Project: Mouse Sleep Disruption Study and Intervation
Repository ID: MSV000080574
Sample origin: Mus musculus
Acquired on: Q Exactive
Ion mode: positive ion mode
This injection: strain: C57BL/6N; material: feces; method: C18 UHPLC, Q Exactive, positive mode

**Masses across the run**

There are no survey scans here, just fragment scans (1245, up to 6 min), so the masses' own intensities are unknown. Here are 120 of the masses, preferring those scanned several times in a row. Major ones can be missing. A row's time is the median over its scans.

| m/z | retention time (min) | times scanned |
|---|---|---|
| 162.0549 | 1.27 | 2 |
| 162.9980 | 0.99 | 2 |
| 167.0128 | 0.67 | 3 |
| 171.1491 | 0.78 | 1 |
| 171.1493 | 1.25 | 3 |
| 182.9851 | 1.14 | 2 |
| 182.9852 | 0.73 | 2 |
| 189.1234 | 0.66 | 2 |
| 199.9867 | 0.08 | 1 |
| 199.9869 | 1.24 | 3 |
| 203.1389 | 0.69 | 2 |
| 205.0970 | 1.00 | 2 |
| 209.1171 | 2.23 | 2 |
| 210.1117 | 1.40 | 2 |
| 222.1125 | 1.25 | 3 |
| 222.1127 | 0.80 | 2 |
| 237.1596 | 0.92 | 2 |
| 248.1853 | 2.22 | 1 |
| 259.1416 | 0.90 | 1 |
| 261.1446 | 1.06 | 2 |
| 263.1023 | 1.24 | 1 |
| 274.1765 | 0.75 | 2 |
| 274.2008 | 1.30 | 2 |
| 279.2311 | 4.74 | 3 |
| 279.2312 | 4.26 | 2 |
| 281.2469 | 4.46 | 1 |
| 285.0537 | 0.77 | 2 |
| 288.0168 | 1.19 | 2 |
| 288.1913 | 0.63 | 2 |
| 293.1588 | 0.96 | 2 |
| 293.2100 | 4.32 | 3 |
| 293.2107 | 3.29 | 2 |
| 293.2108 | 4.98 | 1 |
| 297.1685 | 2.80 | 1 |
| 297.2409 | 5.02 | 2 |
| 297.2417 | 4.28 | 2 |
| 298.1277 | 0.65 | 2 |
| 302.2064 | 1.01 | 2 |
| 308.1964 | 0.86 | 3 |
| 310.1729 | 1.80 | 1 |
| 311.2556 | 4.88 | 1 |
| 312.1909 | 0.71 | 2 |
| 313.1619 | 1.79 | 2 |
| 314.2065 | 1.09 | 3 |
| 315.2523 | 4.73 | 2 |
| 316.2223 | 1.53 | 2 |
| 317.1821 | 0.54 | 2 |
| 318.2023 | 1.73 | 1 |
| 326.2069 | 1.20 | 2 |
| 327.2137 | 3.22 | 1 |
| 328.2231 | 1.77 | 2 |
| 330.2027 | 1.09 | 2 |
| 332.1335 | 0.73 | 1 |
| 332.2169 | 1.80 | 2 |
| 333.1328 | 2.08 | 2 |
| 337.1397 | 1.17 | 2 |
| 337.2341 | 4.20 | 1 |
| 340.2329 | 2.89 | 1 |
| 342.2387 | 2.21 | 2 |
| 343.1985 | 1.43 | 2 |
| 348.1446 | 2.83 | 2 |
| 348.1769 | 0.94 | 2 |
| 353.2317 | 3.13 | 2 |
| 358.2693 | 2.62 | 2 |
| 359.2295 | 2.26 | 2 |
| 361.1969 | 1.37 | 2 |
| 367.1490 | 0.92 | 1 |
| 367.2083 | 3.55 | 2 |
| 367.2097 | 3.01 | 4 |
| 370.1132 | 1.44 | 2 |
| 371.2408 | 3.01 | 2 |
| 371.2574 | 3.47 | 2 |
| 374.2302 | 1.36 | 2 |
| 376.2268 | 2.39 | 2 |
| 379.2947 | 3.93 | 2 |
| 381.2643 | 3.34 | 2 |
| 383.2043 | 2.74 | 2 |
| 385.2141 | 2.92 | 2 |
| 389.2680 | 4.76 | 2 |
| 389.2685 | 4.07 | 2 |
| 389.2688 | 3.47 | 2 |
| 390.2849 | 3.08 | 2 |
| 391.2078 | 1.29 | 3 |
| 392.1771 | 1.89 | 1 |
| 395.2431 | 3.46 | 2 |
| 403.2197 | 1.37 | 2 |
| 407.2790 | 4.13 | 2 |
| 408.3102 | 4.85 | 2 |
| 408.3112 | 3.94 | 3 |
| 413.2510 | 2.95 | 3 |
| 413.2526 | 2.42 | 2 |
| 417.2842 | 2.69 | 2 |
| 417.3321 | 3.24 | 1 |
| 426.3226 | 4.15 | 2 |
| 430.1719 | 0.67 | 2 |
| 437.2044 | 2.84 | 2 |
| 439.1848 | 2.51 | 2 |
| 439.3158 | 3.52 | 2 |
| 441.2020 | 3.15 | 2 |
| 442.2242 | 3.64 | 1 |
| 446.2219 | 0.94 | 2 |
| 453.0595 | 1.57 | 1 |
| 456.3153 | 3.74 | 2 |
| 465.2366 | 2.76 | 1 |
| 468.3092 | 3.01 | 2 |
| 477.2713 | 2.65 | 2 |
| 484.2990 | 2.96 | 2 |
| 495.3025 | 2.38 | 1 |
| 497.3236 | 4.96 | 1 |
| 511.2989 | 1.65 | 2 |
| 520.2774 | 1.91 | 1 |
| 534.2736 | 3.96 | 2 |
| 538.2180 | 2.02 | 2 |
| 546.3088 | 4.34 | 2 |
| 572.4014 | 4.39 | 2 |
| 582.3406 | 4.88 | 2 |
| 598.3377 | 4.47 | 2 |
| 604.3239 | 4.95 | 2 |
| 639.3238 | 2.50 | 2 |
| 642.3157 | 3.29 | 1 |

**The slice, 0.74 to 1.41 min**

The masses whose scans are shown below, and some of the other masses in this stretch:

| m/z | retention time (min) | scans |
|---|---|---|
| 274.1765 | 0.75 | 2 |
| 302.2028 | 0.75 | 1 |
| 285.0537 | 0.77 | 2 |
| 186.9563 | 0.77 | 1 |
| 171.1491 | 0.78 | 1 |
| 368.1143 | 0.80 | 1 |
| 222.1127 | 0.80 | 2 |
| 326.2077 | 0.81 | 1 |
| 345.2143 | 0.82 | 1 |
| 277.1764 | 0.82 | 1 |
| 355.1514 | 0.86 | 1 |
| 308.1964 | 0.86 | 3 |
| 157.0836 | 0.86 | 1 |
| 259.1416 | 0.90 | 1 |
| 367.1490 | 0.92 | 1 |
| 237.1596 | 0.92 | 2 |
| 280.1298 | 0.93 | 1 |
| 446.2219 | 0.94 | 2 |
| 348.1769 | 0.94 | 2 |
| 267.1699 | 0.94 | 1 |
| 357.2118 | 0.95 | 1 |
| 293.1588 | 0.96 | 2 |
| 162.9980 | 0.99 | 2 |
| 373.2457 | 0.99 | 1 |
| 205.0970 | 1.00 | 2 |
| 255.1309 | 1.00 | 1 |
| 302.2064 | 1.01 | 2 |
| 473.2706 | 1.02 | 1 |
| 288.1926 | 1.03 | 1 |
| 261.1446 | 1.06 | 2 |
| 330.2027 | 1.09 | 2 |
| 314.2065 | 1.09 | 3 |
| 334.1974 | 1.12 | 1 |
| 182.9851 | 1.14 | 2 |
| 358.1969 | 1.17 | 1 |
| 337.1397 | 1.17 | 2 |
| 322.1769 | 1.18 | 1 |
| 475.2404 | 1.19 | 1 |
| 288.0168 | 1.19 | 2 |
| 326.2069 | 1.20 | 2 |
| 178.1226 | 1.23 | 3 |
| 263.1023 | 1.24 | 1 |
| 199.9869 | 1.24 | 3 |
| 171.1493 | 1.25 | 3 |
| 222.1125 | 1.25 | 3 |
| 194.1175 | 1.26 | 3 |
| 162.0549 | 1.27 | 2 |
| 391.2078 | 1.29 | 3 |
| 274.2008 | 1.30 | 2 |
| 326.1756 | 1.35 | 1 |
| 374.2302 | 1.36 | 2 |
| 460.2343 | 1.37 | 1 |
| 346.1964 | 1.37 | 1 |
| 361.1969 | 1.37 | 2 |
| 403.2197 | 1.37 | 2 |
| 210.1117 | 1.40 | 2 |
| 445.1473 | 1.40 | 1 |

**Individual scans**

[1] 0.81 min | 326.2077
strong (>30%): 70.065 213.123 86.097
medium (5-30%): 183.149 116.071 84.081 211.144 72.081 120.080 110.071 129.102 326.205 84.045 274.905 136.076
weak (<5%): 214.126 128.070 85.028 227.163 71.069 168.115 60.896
[M+H]+ of C16H27N3O4; a weak lead is Ile-Pro-Pro, CCC(C)C(N)C(=O)N1CCCC1C(=O)N1CCCC1C(=O)O or something close to it. (p = 0.55). Class: Polypeptides.
Peaks: 326.205 C16H28N3O4+ (precursor) | 213.123 C10H17N2O3+ loss of C6H11NO | 211.144 C11H19N2O2+ loss of C5H9NO2 | 183.149 C10H19N2O+ loss of C6H9NO3 | 136.076 C8H10NO+ loss of C8H18N2O3 | 129.102 C6H13N2O+ loss of C10H15NO3 | 128.070 C6H10NO2+ loss of C10H18N2O2 | 120.080 C8H10N+ | 116.071 C5H10NO2+ | 110.071 C5H8N3+ | 86.097 C5H12N+ | 85.028 C4H5O2+ | 84.081 C5H10N+ | 84.045 C4H6NO+ | 72.081 C4H10N+ | 70.065 C4H8N+

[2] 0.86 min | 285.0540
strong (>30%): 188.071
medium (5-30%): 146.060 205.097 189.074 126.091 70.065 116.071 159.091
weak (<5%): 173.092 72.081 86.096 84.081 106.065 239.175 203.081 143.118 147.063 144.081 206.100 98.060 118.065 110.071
[M+H]+ of C11H12N2O5S, probably 3-(1H-indol-3-yl)-2-(sulfoamino)propanoic acid, O=C(O)C(Cc1c[nH]c2ccccc12)NS(=O)(=O)O. (p = 0.74).
Peaks: 205.097 C11H13N2O2+ (*NC(Cc1c[nH]c2ccccc12)C(=O)O) | 188.071 C11H10NO2+ (*C(Cc1c[nH]c2ccccc12)C(=O)O) | 159.091 C10H11N2+ tryptophan immonium | 146.060 C9H8NO+ loss of C2H5NO4S | 116.071 C5H10NO2+ loss of C6H3NO3S | 84.081 C5H10N+ | 70.065 C4H8N+
Candidates for C11H12N2O5S [M+H]+, with the chance of each: 3-(1H-indol-3-yl)-2-(sulfoamino)propanoic acid, O=C(O)C(Cc1c[nH]c2ccccc12)NS(=O)(=O)O: 0.74 | not listed: 0.26

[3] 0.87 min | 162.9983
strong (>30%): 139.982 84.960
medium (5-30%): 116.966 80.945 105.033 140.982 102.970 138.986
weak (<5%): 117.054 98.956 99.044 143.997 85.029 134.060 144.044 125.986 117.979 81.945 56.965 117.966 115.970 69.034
Likely inorganic or metal-containing ion. A better scan would help confirm this. (p = 0.78)

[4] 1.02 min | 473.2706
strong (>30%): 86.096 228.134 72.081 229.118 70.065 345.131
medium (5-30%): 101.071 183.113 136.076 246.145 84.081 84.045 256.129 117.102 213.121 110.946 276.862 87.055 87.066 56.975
[M+H]+ of C20H36N6O7; a weak lead is CCC(C)C(NC(=O)C(CC(C)C)NC(=O)C(N)CC(N)=O)C(=O)NC(CC(N)=O)C(=O)O or something close to it. (p = 0.50). Class: Polypeptides.
Peaks: 256.129 C11H18N3O4+ | 246.145 C10H20N3O4+ | 228.134 C10H18N3O3+ | 183.113 C9H15N2O2+ | 136.076 C8H10NO+ | 117.102 C5H13N2O+ | 101.071 C4H9N2O+ | 87.055 C3H7N2O+ | 86.096 C5H12N+ | 84.081 C5H10N+ | 84.045 C4H6NO+ | 72.081 C4H10N+ | 70.065 C4H8N+

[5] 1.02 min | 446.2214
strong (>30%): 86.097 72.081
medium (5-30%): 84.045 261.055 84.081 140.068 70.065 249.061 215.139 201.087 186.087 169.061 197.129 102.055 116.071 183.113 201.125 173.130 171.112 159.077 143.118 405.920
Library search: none. No confident formula. By mass alone: 143.118 C7H15N2O+, 116.071 C5H10NO2+, 102.055 C4H8NO2+, 86.097 C5H12N+, 84.081 C5H10N+, 84.045 C4H6NO+, 72.081 C4H10N+, 70.065 C4H8N+. Commonly read as 86.097 (leucine or isoleucine immonium), 84.081 (lysine or pipecolate immonium), 84.045 (glutamate or glutamine fragment), though other structures fit.

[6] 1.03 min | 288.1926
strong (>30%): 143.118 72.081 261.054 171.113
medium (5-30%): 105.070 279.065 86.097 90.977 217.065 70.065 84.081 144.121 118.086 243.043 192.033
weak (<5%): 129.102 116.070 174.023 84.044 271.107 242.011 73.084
[M+H]+ of C13H25N3O4; a weak lead is Ala-Val-Val, CC(N)C(=O)NC(C(=O)NC(C(=O)O)C(C)C)C(C)C or something close to it. (p = 0.58).
Peaks: 171.113 C8H15N2O2+ loss of C5H11NO2 | 143.118 C7H15N2O+ loss of C6H11NO3 | 129.102 C6H13N2O+ loss of C7H13NO3 | 118.086 C5H12NO2+ loss of C8H14N2O2 | 116.070 C5H10NO2+ loss of C8H16N2O2 | 105.070 C8H9+ | 86.097 C5H12N+ | 84.081 C5H10N+ | 72.081 C4H10N+ | 70.065 C4H8N+

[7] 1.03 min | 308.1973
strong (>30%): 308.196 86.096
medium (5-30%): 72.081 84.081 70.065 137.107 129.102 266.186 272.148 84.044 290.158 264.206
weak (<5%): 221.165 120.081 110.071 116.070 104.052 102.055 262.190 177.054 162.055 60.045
Ion C16H26N3O3+, likely [M+H]+ of C16H25N3O3; structure open. (p = 0.77). Class: Carboxylic acids and derivatives.
Peaks: 308.196 C16H26N3O3+ (precursor) | 266.186 C14H24N3O2+ loss of C2H2O | 264.206 C15H26N3O+ loss of CO2 | 262.190 C15H24N3O+ loss of CH2O2 | 221.165 C13H21N2O+ loss of C3H5NO2 | 177.054 C10H9O3+ loss of C6H17N3 | 162.055 C9H8NO2+ loss of C7H18N2O | 137.107 C8H13N2+ loss of C8H13NO3 | 129.102 C6H13N2O+ loss of C10H13NO2 | 120.081 C8H10N+ loss of C8H16N2O3 | 116.070 C5H10NO2+ loss of C11H16N2O | 110.071 C5H8N3+ loss of C11H18O3 | 102.055 C4H8NO2+ | 86.096 C5H12N+ | 84.081 C5H10N+ | 84.044 C4H6NO+ | 72.081 C4H10N+ | 70.065 C4H8N+ | 60.045 C2H6NO+

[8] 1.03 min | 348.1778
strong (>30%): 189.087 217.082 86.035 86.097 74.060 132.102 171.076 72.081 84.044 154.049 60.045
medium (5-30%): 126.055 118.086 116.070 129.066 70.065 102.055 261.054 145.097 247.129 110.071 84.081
Ion C14H26N3O7+, likely [M+H]+ of C14H25N3O7; structure open. A better scan would help confirm this. (p = 0.88).
Peaks: 247.129 C10H19N2O5+ loss of C4H7NO2 | 217.082 C8H13N2O5+ loss of C6H13NO2 | 189.087 C7H13N2O4+ loss of C7H13NO3 | 171.076 C7H11N2O3+ loss of C7H15NO4 | 154.049 C7H8NO3+ loss of C7H18N2O4 | 145.097 C6H13N2O2+ | 132.102 C6H14NO2+ | 129.066 C5H9N2O2+ | 126.055 C6H8NO2+ | 118.086 C5H12NO2+ | 116.070 C5H10NO2+ | 110.071 C5H8N3+ | 102.055 C4H8NO2+ | 86.097 C5H12N+ | 84.081 C5H10N+ | 84.044 C4H6NO+ | 74.060 C3H8NO+ | 72.081 C4H10N+ | 70.065 C4H8N+ | 60.045 C2H6NO+
Candidates for C14H25N3O7 [M+H]+, with the chance of each: Asp-Thr-Leu, CC(C)CC(NC(=O)C(NC(=O)C(N)CC(=O)O)C(C)O)C(=O)O: 0.08 | Asp-Thr-Ile, CCC(C)C(NC(=O)C(NC(=O)C(N)CC(=O)O)C(C)O)C(=O)O: 0.07 | not listed: 0.85

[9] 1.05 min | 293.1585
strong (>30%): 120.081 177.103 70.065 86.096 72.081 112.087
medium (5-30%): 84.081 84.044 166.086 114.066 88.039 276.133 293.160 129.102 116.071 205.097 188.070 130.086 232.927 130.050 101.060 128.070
Best ion formula, uncertain: C14H21N4O3+. Another ion of the same compound would help confirm this. (p = 0.56).
Peaks: 293.160 C14H21N4O3+ (precursor) | 276.133 C14H18N3O3+ loss of NH3 | 205.097 C11H13N2O2+ loss of C3H8N2O | 188.070 C11H10NO2+ loss of C3H11N3O | 177.103 C10H13N2O+ loss of C4H8N2O2 | 166.086 C9H12NO2+ loss of C5H9N3O | 130.086 C6H12NO2+ loss of C8H9N3O | 130.050 C5H8NO3+ loss of C9H13N3 | 129.102 C6H13N2O+ loss of C8H8N2O2 | 128.070 C6H10NO2+ loss of C8H11N3O | 120.081 C8H10N+ loss of C6H11N3O3 | 116.071 C5H10NO2+ loss of C9H11N3O | 114.066 C4H8N3O+ loss of C10H13NO2 | 112.087 C5H10N3+ loss of C9H11NO3 | 101.060 C5H9O2+ loss of C9H12N4O | 88.039 C3H6NO2+ | 86.096 C5H12N+ | 84.081 C5H10N+ | 84.044 C4H6NO+ | 72.081 C4H10N+ | 70.065 C4H8N+

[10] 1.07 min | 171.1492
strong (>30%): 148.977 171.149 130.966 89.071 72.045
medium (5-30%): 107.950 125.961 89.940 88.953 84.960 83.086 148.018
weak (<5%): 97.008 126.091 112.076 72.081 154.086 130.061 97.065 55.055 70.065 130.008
Best ion formula, uncertain: C9H19N2O+. Some main peaks are unassigned, so the spectrum may be mixed.

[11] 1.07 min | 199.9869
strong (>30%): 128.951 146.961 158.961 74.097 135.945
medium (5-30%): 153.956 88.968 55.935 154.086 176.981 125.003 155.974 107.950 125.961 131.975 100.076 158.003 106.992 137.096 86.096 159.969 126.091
Reads as iron adduct ion (FeC5H8N2O3+). (p = 0.95)

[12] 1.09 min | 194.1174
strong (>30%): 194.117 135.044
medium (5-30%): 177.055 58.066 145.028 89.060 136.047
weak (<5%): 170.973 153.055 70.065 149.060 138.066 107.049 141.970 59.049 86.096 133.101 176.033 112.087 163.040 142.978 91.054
Best ion formula, uncertain: C11H16NO2+. (p = 0.79).
Peaks: 194.117 C11H16NO2+ (precursor) | 149.060 C9H9O2+ loss of C2H7N | 135.044 C8H7O2+ loss of C3H9N | 107.049 C7H7O+ loss of C4H9NO | 70.065 C4H8N+ loss of C7H8O2 | 59.049 C3H7O+ loss of C8H9NO | 58.066 C3H8N+ loss of C8H8O2
Candidates for C11H16NO2 [M]+, with the chance of each: (4-carboxyphenyl)methyl-trimethylazanium, C[N+](C)(C)Cc1ccc(C(=O)O)cc1: 0.16 | not listed: 0.84

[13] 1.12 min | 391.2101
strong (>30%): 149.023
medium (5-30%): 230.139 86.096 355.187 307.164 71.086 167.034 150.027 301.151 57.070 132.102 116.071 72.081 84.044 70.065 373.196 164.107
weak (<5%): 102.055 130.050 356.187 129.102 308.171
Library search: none. No confident formula. By mass alone: 116.071 C5H10NO2+, 86.096 C5H12N+, 84.044 C4H6NO+, 72.081 C4H10N+, 71.086 C5H11+, 70.065 C4H8N+, 57.070 C4H9+. Commonly read as 86.096 (leucine or isoleucine immonium), though other structures fit.

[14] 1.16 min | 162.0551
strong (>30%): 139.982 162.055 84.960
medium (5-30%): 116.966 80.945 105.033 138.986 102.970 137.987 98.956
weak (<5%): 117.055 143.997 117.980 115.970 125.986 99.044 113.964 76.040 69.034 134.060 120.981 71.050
Ion formula C9H8NO2+; adduct and structure open. May be an in-source fragment. Some main peaks are unassigned, so the spectrum may be mixed.

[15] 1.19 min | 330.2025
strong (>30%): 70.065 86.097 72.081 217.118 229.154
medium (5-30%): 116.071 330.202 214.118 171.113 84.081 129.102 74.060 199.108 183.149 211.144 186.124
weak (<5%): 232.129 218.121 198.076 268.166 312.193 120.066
Ion C15H28N3O5+, likely [M+H]+ of C15H27N3O5; structure open. (p = 0.83).
Peaks: 330.202 C15H28N3O5+ (precursor) | 268.166 C13H22N3O3+ loss of C2H6O2 | 232.129 C9H18N3O4+ loss of C6H10O | 229.154 C11H21N2O3+ loss of C4H7NO2 | 217.118 C9H17N2O4+ loss of C6H11NO | 214.118 C9H16N3O3+ loss of C6H12O2 | 211.144 C11H19N2O2+ loss of C4H9NO3 | 199.108 C9H15N2O3+ loss of C6H13NO2 | 198.076 C9H12NO4+ loss of C6H16N2O | 186.124 C8H16N3O2+ loss of C7H12O3 | 183.149 C10H19N2O+ loss of C5H9NO4 | 171.113 C8H15N2O2+ loss of C7H13NO3 | 129.102 C6H13N2O+ | 116.071 C5H10NO2+ | 86.097 C5H12N+ | 84.081 C5H10N+ | 74.060 C3H8NO+ | 72.081 C4H10N+ | 70.065 C4H8N+

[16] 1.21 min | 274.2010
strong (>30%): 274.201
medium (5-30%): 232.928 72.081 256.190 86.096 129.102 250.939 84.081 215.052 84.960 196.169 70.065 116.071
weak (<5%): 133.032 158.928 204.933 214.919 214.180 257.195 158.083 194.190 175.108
Ion C14H28NO4+, likely [M+H]+ of C14H27NO4; structure open. (p = 0.85).
Peaks: 274.201 C14H28NO4+ (precursor) | 256.190 C14H26NO3+ loss of H2O | 214.180 C12H24NO2+ loss of C2H4O2 | 196.169 C12H22NO+ loss of C2H6O3 | 194.190 C13H24N+ loss of CH4O4 | 116.071 C5H10NO2+ loss of C9H18O2 | 86.096 C5H12N+ loss of C9H16O4 | 84.081 C5H10N+ loss of C9H18O4 | 72.081 C4H10N+ | 70.065 C4H8N+

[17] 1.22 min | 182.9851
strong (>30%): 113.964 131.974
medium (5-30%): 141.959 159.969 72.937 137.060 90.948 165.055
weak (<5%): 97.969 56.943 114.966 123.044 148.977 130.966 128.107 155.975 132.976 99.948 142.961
Likely inorganic or metal-containing ion. (p = 0.80)

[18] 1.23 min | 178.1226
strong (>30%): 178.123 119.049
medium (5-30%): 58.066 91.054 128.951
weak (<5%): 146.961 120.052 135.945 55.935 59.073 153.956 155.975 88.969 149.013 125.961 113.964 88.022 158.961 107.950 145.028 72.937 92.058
[M]+ of C11H16NO; a weak lead is trimethyl(phenacyl)azanium, C[N+](C)(C)CC(=O)c1ccccc1 or something close to it. (p = 0.51).
Peaks: 178.123 C11H16NO+ (precursor) | 119.049 C8H7O+ loss of C3H9N | 91.054 C7H7+ loss of C4H9NO | 58.066 C3H8N+ loss of C8H8O
Candidates for C11H16NO [M]+, with the chance of each: trimethyl(phenacyl)azanium, C[N+](C)(C)CC(=O)c1ccccc1: 0.44 | not listed: 0.56

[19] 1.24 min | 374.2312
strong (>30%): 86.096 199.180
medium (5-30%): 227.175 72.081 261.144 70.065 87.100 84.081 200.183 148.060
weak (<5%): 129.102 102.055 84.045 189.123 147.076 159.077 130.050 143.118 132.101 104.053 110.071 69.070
[M+H]+ of C17H31N3O6; a weak lead is Ile-Ile-Glu, CCC(C)C(N)C(=O)NC(C(=O)NC(CCC(=O)O)C(=O)O)C(C)CC or something close to it. (p = 0.51).
Peaks: 261.144 C11H21N2O5+ loss of C6H11NO | 227.175 C12H23N2O2+ loss of C5H9NO4 | 199.180 C11H23N2O+ loss of C6H9NO5 | 148.060 C5H10NO4+ | 129.102 C6H13N2O+ | 102.055 C4H8NO2+ | 86.096 C5H12N+ | 84.081 C5H10N+ | 84.045 C4H6NO+ | 72.081 C4H10N+ | 70.065 C4H8N+
Candidates for C17H31N3O6 [M+H]+, with the chance of each: Ile-Ile-Glu, CCC(C)C(N)C(=O)NC(C(=O)NC(CCC(=O)O)C(=O)O)C(C)CC: 0.16 | Leu-Leu-Glu, CC(C)CC(N)C(=O)NC(CC(C)C)C(=O)NC(CCC(=O)O)C(=O)O: 0.10 | Ile-Leu-Glu, CCC(C)C(N)C(=O)NC(CC(C)C)C(=O)NC(CCC(=O)O)C(=O)O: 0.07 | Leu-Ile-Glu, CCC(C)C(NC(=O)C(N)CC(C)C)C(=O)NC(CCC(=O)O)C(=O)O: 0.05 | not listed: 0.62

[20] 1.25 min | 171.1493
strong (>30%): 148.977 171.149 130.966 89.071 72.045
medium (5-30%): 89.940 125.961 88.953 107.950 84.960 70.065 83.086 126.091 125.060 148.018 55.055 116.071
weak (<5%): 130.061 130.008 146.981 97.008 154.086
Best ion formula, uncertain: C9H19N2O+. Some main peaks are unassigned, so the spectrum may be mixed.

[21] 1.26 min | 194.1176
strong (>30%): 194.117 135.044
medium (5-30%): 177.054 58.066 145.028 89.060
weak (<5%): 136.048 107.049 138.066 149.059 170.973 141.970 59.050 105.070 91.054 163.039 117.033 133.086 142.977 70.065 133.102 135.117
Best ion formula, uncertain: C11H16NO2+. (p = 0.79).
Peaks: 194.117 C11H16NO2+ (precursor) | 149.059 C9H9O2+ loss of C2H7N | 135.044 C8H7O2+ loss of C3H9N | 107.049 C7H7O+ loss of C4H9NO | 59.050 C3H7O+ loss of C8H9NO | 58.066 C3H8N+ loss of C8H8O2
Candidates for C11H16NO2 [M]+, with the chance of each: (4-carboxyphenyl)methyl-trimethylazanium, C[N+](C)(C)Cc1ccc(C(=O)O)cc1: 0.16 | not listed: 0.84

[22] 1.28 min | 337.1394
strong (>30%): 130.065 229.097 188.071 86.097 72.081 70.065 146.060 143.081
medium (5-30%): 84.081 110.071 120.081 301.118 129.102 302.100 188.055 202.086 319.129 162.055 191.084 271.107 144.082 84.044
Best ion formula, uncertain: C16H21N2O6+. (p = 0.59).
Peaks: 319.129 C16H19N2O5+ loss of H2O | 301.118 C16H17N2O4+ loss of 2 H2O | 271.107 C15H15N2O3+ | 229.097 C13H13N2O2+ loss of C3H8O4 | 202.086 C12H12NO2+ loss of C4H9NO4 | 191.084 C15H11+ | 188.071 C11H10NO2+ loss of C5H11NO4 | 188.055 C7H10NO5+ loss of C9H11NO | 162.055 C9H8NO2+ loss of C7H13NO4 | 146.060 C9H8NO+ loss of C7H13NO5 | 143.081 C6H11N2O2+ loss of C10H10O4 | 130.065 C9H8N+ | 129.102 C6H13N2O+ | 120.081 C8H10N+ | 86.097 C5H12N+ | 84.081 C5H10N+ | 84.044 C4H6NO+ | 72.081 C4H10N+ | 70.065 C4H8N+

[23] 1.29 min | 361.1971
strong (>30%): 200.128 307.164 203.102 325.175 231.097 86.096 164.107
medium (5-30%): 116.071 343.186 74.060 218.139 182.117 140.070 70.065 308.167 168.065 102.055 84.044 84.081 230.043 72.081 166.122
Best ion formula, uncertain: C16H29N2O7+. (p = 0.54).
Peaks: 343.186 C16H27N2O6+ loss of H2O | 325.175 C16H25N2O5+ loss of 2 H2O | 307.164 C16H23N2O4+ loss of 3 H2O | 231.097 C9H15N2O5+ loss of C7H14O2 | 230.043 C9H10O7+• | 218.139 C10H20NO4+ loss of C6H9NO3 | 203.102 C8H15N2O4+ loss of C8H14O3 | 200.128 C10H18NO3+ loss of C6H11NO4 | 182.117 C10H16NO2+ loss of C6H13NO5 | 168.065 C8H10NO3+ loss of C8H19NO4 | 166.122 C10H16NO+ loss of C6H13NO6 | 164.107 C10H14NO+ loss of C6H15NO6 | 140.070 C7H10NO2+ | 116.071 C5H10NO2+ | 102.055 C4H8NO2+ | 86.096 C5H12N+ | 84.081 C5H10N+ | 84.044 C4H6NO+ | 74.060 C3H8NO+ | 72.081 C4H10N+ | 70.065 C4H8N+

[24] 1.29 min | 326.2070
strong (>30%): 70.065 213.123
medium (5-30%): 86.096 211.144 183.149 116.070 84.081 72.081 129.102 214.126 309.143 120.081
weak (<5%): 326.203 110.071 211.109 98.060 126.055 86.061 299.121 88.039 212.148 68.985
[M+H]+ of C16H27N3O4; a weak lead is Ile-Pro-Pro, CCC(C)C(N)C(=O)N1CCCC1C(=O)N1CCCC1C(=O)O or something close to it. (p = 0.56).
Peaks: 213.123 C10H17N2O3+ loss of C6H11NO | 211.144 C11H19N2O2+ loss of C5H9NO2 | 183.149 C10H19N2O+ loss of C6H9NO3 | 129.102 C6H13N2O+ loss of C10H15NO3 | 120.081 C8H10N+ | 116.070 C5H10NO2+ | 86.096 C5H12N+ | 84.081 C5H10N+ | 72.081 C4H10N+ | 70.065 C4H8N+

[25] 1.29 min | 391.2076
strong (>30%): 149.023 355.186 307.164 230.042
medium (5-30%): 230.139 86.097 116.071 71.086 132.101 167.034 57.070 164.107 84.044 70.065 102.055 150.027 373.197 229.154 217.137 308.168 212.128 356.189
Ion C17H31N2O8+, likely [M+H]+ of C17H30N2O8; structure open. (p = 0.84). Class: Carboxylic acids and derivatives. A better scan would help confirm this.
Peaks: 373.197 C17H29N2O7+ loss of H2O | 355.186 C17H27N2O6+ loss of 2 H2O | 307.164 C16H23N2O4+ | 230.139 C11H20NO4+ loss of C6H11NO4 | 230.042 C9H10O7+• | 229.154 C11H21N2O3+ loss of C6H10O5 | 212.128 C11H18NO3+ loss of C6H13NO5 | 167.034 C8H7O4+ | 164.107 C10H14NO+ | 149.023 C8H5O3+ | 132.101 C6H14NO2+ | 116.071 C5H10NO2+ | 102.055 C4H8NO2+ | 86.097 C5H12N+ | 84.044 C4H6NO+ | 71.086 C5H11+ | 70.065 C4H8N+ | 57.070 C4H9+
Candidates for C17H30N2O8 [M+H]+, with the chance of each: CC(C)CC(NCC(=O)C(O)C(O)C(O)CO)C(=O)N1CCCC1C(=O)O (in silico): 0.12 | not listed: 0.88

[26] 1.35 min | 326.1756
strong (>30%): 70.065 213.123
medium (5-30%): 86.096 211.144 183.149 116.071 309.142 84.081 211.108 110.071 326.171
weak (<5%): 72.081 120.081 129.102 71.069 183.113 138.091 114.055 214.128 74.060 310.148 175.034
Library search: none. No confident formula. By mass alone: 116.071 C5H10NO2+, 86.096 C5H12N+, 84.081 C5H10N+, 70.065 C4H8N+. Commonly read as 86.096 (leucine or isoleucine immonium), 70.065 (proline immonium), though other structures fit.

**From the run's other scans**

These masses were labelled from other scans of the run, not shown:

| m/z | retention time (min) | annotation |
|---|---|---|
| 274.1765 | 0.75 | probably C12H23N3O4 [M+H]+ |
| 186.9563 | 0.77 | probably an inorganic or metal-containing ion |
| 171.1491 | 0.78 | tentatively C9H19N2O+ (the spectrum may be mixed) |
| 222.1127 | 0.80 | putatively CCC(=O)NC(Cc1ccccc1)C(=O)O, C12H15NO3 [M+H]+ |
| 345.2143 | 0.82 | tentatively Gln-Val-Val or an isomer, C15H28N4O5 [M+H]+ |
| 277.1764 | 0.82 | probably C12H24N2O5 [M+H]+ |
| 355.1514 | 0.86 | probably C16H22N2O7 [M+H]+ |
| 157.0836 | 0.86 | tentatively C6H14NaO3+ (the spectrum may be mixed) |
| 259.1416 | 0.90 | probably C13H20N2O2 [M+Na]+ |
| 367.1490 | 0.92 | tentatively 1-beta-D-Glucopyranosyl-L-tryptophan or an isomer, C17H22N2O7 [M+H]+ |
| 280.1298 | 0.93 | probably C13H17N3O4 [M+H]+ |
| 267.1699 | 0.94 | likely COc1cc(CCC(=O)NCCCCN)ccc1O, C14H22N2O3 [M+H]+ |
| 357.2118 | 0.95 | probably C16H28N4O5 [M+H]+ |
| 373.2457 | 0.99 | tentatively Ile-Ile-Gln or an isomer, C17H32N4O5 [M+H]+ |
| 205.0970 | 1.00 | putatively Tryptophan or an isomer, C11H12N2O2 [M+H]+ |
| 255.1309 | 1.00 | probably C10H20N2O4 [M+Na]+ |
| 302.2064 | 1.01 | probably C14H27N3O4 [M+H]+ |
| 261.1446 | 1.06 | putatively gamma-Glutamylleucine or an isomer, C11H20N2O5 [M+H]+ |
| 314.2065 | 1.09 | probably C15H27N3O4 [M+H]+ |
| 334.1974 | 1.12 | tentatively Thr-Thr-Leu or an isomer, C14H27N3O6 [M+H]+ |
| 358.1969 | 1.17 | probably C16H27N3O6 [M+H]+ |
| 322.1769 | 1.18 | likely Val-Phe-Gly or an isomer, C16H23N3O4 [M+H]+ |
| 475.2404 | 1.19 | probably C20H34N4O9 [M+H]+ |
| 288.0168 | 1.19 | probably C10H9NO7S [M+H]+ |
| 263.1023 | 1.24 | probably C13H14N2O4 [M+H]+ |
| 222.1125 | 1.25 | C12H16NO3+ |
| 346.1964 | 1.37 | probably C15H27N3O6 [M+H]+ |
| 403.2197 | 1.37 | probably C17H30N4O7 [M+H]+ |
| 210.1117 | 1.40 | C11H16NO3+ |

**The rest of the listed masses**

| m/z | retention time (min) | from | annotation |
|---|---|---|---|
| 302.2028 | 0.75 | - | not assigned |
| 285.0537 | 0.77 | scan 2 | likely 3-(1H-indol-3-yl)-2-(sulfoamino)propanoic acid, C11H12N2O5S [M+H]+ |
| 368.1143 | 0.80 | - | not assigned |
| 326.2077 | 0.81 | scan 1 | tentatively Ile-Pro-Pro or an isomer, C16H27N3O4 [M+H]+ |
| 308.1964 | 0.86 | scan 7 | probably C16H25N3O3 [M+H]+ |
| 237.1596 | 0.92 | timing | probably [M+H]+ of the molecule that gives 259.1416 (C13H20N2O2) |
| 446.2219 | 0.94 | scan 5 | not assigned |
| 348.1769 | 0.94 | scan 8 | probably C14H25N3O7 [M+H]+ |
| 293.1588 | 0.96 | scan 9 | tentatively C14H21N4O3+ |
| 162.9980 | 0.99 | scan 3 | probably an inorganic or metal-containing ion |
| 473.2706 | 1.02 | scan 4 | tentatively CCC(C)C(NC(=O)C(CC(C)C)NC(=O)C(N)CC(N)=O)C(=O)NC(CC(N)=O)C(=O)O or an isomer, C20H36N6O7 [M+H]+ |
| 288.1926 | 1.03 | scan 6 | tentatively Ala-Val-Val or an isomer, C13H25N3O4 [M+H]+ |
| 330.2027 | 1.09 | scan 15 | probably C15H27N3O5 [M+H]+ |
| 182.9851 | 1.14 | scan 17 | probably an inorganic or metal-containing ion |
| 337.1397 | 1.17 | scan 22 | tentatively C16H21N2O6+ |
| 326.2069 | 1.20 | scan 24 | tentatively Ile-Pro-Pro or an isomer, C16H27N3O4 [M+H]+ |
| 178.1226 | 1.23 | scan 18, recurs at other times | tentatively trimethyl(phenacyl)azanium or an isomer, C11H16NO [M]+ (perhaps background, or a peak's tail) |
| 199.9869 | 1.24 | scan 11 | probably an iron adduct ion |
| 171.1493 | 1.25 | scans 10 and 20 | tentatively C9H19N2O+ (the spectrum may be mixed) |
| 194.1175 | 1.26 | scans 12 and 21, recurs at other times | tentatively C11H16NO2+ (perhaps background, or a peak's tail) |
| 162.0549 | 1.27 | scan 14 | probably C9H8NO2+ (the spectrum may be mixed) |
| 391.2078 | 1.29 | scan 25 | probably C17H30N2O8 [M+H]+ |
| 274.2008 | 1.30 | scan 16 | probably C14H27NO4 [M+H]+ |
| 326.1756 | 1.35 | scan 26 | not assigned |
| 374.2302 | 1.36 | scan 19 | tentatively Ile-Ile-Glu or an isomer, C17H31N3O6 [M+H]+ |
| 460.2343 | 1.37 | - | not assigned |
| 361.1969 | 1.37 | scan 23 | tentatively C16H29N2O7+ |
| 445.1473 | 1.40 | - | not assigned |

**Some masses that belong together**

- At 0.90 min, 2 masses probably come from one molecule, C13H20N2O2: 259.1416 [M+Na]+ and 237.1596 [M+H]+.